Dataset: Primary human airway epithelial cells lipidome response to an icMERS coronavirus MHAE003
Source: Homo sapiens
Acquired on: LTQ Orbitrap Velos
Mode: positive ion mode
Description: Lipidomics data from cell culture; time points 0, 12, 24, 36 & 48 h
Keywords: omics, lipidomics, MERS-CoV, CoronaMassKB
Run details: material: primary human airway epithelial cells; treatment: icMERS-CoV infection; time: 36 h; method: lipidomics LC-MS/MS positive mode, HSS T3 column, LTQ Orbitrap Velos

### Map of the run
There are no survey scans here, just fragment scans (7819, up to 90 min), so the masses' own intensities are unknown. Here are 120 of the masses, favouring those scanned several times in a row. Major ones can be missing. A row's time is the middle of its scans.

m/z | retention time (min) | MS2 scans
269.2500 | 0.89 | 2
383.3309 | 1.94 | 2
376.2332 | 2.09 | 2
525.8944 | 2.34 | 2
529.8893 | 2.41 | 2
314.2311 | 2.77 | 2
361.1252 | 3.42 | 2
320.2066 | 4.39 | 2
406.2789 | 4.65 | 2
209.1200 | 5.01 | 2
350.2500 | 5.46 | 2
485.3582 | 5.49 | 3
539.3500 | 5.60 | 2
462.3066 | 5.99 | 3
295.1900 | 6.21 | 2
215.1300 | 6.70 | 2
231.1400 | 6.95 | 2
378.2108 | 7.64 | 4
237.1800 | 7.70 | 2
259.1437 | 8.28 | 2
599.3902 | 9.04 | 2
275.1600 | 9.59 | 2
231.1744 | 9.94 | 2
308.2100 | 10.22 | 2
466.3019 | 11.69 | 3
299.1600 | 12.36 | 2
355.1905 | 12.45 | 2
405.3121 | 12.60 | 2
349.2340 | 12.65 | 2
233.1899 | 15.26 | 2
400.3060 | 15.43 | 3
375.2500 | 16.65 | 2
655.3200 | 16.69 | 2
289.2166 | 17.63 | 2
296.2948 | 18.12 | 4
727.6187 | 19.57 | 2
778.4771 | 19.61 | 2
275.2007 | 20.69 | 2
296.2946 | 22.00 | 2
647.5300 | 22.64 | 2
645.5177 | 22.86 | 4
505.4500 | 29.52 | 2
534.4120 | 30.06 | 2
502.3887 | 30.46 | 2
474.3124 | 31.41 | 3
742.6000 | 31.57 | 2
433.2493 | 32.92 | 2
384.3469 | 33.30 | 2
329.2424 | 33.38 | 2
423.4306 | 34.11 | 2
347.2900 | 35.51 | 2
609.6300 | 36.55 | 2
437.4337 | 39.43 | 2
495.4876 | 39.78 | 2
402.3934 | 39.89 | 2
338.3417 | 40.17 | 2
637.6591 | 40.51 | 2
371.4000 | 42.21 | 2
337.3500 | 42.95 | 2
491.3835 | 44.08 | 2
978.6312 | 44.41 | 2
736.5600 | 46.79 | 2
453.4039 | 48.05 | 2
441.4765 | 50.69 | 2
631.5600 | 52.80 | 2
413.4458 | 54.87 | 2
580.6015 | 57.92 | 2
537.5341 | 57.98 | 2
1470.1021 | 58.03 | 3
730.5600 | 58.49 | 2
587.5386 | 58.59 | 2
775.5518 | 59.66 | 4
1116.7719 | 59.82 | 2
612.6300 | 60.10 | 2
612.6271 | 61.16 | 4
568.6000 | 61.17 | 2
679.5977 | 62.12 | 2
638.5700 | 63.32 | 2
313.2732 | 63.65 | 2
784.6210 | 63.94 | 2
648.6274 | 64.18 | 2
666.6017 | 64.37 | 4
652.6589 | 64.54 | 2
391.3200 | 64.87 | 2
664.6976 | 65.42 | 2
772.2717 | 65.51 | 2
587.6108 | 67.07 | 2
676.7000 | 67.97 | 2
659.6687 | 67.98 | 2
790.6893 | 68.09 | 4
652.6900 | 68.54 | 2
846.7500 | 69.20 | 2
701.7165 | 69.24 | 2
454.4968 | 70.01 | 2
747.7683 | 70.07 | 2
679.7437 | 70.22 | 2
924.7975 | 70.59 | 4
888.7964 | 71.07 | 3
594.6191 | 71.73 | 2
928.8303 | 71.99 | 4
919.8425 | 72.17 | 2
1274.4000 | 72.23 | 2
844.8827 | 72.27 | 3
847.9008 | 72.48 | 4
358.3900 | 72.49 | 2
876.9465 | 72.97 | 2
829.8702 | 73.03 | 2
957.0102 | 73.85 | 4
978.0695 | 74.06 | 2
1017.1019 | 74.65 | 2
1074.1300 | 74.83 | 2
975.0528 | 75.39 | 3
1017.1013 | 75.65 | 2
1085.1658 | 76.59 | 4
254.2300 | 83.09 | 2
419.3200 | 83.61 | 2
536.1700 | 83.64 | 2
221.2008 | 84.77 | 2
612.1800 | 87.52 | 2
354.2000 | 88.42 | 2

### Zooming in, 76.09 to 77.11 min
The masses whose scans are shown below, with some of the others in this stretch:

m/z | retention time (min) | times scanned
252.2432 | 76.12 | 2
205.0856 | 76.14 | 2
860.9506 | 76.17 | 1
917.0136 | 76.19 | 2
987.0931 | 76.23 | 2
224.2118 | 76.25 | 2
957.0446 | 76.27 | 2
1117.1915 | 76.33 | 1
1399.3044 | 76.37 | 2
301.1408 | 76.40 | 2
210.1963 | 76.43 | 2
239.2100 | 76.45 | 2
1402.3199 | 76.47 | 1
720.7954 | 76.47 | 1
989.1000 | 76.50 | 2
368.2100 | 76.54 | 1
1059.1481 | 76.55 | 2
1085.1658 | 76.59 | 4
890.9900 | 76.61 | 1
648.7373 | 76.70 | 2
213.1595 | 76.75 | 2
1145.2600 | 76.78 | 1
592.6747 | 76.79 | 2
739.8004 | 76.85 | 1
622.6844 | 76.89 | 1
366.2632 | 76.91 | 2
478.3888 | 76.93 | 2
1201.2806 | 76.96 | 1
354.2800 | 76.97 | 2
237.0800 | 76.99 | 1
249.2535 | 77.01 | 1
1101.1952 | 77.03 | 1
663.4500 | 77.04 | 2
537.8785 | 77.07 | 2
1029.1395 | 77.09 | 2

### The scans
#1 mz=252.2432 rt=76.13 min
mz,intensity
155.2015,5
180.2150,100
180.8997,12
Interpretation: Composition C15H30N3+; not identified further. This scan alone may not settle the call. Some main peaks are unassigned, so the spectrum may be mixed.

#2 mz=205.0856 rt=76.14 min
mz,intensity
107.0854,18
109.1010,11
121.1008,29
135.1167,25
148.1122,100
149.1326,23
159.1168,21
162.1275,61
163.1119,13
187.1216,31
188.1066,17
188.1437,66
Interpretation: Ion formula probably C12H13O3+. This scan alone may not settle the call.

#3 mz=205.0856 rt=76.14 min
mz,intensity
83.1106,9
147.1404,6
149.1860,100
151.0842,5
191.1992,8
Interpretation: Ion formula probably C12H13O3+. Some main peaks are unassigned, so the spectrum may be mixed.

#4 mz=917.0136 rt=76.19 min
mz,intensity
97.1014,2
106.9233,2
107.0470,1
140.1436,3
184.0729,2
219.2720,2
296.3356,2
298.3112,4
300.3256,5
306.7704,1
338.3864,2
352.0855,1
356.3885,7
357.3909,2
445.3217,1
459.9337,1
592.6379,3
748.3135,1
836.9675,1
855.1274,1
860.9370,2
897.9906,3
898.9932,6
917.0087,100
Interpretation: Small ions: 140.1436 C9H18N+, 97.1014 C7H13+.

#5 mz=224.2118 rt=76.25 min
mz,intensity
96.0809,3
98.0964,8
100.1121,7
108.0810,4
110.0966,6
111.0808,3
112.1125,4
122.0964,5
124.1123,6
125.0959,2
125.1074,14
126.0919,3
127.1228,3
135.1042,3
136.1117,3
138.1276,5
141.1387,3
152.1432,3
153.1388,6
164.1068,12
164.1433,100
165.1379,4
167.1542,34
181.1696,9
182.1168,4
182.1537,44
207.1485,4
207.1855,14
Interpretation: C13H26N3+; most likely C13H25N3 as [M+H]+. No structure assigned.
Peak assignments:
- 207.1855 = C13H23N2+ (loss of NH3)
- 181.1696 = C11H21N2+ (loss of C2H5N)
- 167.1542 = C10H19N2+ (loss of C3H7N)
- 165.1379 = C10H17N2+ (loss of C3H9N)
- 164.1433 = C11H18N+ (loss of C2H8N2)
- 153.1388 = C9H17N2+ (loss of C4H9N)
- 138.1276 = C9H16N+ (loss of C4H10N2)
- 125.1074 = C7H13N2+ (loss of C6H13N)
- 124.1123 = C8H14N+
- 122.0964 = C8H12N+
- 112.1125 = C7H14N+
- 110.0966 = C7H12N+
- 108.0810 = C7H10N+
- 100.1121 = C6H14N+
- 98.0964 = C6H12N+
Candidates for C13H25N3 [M+H]+, with the chance of each:
- 0.11 CC(C)C1N2CC3(C)CN1CC(C)(C2)C3N
- 0.89 not listed

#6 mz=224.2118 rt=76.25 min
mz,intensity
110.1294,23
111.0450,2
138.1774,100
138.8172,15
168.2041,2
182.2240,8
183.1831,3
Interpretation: Composition C13H26N3+; not identified further. This scan alone may not settle the call. Some main peaks are unassigned, so the spectrum may be mixed.

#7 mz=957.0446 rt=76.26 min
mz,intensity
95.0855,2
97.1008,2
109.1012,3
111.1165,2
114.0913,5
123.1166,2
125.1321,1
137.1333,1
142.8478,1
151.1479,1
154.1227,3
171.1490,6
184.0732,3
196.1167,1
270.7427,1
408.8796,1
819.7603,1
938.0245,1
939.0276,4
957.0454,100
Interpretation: Small ions: 151.1479 C11H19+, 137.1333 C10H17+, 125.1321 C9H17+, 123.1166 C9H15+, 111.1165 C8H15+, 109.1012 C8H13+, 97.1008 C7H13+, 95.0855 C7H11+.

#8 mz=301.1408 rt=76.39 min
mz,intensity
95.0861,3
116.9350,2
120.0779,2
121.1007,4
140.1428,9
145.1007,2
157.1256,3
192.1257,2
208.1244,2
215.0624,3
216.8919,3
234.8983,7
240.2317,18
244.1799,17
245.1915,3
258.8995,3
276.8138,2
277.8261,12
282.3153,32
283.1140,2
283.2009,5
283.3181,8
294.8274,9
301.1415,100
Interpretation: Small ions: 145.1007 C11H13+, 140.1428 C9H18N+, 121.1007 C9H13+, 95.0861 C7H11+.

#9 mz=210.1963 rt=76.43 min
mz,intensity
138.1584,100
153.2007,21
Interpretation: Composition C12H24N3+; not identified further. This scan alone may not settle the call. Some main peaks are unassigned, so the spectrum may be mixed.

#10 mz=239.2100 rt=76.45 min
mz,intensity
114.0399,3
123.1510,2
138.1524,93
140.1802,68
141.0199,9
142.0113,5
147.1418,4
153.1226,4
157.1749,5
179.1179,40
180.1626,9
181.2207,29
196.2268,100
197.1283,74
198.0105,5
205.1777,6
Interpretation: Composition C14H27N2O+; not identified further. This scan alone may not settle the call. Some main peaks are unassigned, so the spectrum may be mixed.

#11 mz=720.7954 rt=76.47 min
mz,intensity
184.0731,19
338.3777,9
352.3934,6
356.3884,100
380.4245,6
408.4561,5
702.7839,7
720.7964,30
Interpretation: The ion is best explained as C49H102NO+.
Peak assignments:
- 720.7964 = precursor
- 702.7839 = C49H100N+ (loss of H2O)
- 408.4561 = C28H58N+
- 380.4245 = C26H54N+
- 356.3884 = C23H50NO+
- 352.3934 = C24H50N+
- 338.3777 = C23H48N+

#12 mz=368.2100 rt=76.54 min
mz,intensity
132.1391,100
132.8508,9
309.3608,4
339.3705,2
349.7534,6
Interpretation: Small ions: 132.1391 C7H18NO+. Candidate ion formulas, none certain: C16H34NO6S+, score 0.12.

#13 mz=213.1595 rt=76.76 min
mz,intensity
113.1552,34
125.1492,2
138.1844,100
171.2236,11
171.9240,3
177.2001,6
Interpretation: Composition C11H21N2O2+; not identified further. This scan alone may not settle the call. Some main peaks are unassigned, so the spectrum may be mixed.

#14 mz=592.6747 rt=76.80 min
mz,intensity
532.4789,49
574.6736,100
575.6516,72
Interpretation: Ion formula probably C41H86N+.

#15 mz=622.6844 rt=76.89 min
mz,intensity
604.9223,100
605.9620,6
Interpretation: Ion formula probably C42H88NO+. This scan alone may not settle the call.

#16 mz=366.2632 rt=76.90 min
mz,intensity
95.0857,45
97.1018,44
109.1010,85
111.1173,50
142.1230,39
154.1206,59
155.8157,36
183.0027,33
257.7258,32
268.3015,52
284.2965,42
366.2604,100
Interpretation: Ion formula probably C21H36NO4+. This scan alone may not settle the call.
Peak assignments:
- 366.2604 = precursor
- 111.1173 = C8H15+
- 109.1010 = C8H13+
- 97.1018 = C7H13+
- 95.0857 = C7H11+

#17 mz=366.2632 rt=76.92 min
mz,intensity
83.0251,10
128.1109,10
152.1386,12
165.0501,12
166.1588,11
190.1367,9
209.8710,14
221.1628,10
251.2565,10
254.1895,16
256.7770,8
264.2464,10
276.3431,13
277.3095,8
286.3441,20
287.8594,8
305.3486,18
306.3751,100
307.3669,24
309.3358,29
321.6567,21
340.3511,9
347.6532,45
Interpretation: Ion formula probably C21H36NO4+. This scan alone may not settle the call. Some main peaks are unassigned, so the spectrum may be mixed.

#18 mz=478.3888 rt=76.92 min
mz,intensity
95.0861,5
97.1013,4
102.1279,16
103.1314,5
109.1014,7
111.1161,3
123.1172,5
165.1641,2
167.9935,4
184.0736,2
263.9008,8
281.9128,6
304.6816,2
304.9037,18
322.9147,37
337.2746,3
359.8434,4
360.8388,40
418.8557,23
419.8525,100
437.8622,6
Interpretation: Small ions: 123.1172 C9H15+, 109.1014 C8H13+, 102.1279 C6H16N+.

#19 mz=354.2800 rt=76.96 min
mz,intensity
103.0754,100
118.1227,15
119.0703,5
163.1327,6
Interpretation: Small ions: 163.1327 C8H19O3+, 119.0703 C5H11O3+, 118.1227 C6H16NO+.

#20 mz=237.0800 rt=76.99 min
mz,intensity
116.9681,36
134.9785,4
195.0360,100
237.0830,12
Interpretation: Likely inorganic or metal-containing ion.

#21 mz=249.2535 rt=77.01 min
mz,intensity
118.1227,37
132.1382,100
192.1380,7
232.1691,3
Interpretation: Small ions: 132.1382 C7H18NO+, 118.1227 C6H16NO+.

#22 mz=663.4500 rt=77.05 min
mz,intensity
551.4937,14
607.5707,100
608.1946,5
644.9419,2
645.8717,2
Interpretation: Composition C42H64O4P+; not identified further. This scan alone may not settle the call. Some main peaks are unassigned, so the spectrum may be mixed.

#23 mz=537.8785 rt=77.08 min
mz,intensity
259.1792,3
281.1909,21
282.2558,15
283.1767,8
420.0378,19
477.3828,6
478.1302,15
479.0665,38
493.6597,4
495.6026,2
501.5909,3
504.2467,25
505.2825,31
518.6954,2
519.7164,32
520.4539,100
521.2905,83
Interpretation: Likely inorganic or metal-containing ion. This scan alone may not settle the call.

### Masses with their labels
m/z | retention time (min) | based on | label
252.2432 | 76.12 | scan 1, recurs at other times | probably C15H30N3+ (the spectrum may be mixed) (perhaps background, or a peak's tail)
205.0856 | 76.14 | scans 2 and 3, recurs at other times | tentatively C12H13O3+ (perhaps background, or a peak's tail)
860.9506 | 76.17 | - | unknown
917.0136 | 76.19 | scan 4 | unknown
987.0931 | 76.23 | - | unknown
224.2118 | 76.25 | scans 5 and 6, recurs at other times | probably C13H25N3 [M+H]+ (perhaps background, or a peak's tail)
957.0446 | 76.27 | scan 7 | unknown
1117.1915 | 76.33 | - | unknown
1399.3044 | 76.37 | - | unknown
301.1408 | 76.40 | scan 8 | unknown
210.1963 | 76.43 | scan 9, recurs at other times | probably C12H24N3+ (the spectrum may be mixed) (perhaps background, or a peak's tail)
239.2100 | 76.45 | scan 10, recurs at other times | probably C14H27N2O+ (the spectrum may be mixed) (perhaps background, or a peak's tail)
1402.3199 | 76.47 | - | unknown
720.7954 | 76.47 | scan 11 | C49H102NO+
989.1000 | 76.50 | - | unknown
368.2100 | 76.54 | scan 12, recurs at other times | unknown (perhaps background, or a peak's tail)
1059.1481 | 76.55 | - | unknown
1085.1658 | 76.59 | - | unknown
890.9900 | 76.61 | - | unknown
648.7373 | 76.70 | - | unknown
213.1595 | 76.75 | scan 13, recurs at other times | probably C11H21N2O2+ (the spectrum may be mixed) (perhaps background, or a peak's tail)
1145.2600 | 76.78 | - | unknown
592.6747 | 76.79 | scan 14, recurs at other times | tentatively C41H86N+ (perhaps background, or a peak's tail)
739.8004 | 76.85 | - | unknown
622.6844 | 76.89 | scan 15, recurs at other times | tentatively C42H88NO+ (perhaps background, or a peak's tail)
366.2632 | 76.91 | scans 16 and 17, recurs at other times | tentatively C21H36NO4+ (perhaps background, or a peak's tail)
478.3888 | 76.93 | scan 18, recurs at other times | unknown (perhaps background, or a peak's tail)
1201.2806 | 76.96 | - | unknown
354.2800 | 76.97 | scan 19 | unknown
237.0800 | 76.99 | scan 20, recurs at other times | probably an inorganic or metal-containing ion (perhaps background, or a peak's tail)
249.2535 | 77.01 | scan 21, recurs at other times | unknown (perhaps background, or a peak's tail)
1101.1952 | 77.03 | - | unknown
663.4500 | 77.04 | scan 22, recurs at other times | probably C42H64O4P+ (the spectrum may be mixed) (perhaps background, or a peak's tail)
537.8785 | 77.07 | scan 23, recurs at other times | probably an inorganic or metal-containing ion (perhaps background, or a peak's tail)
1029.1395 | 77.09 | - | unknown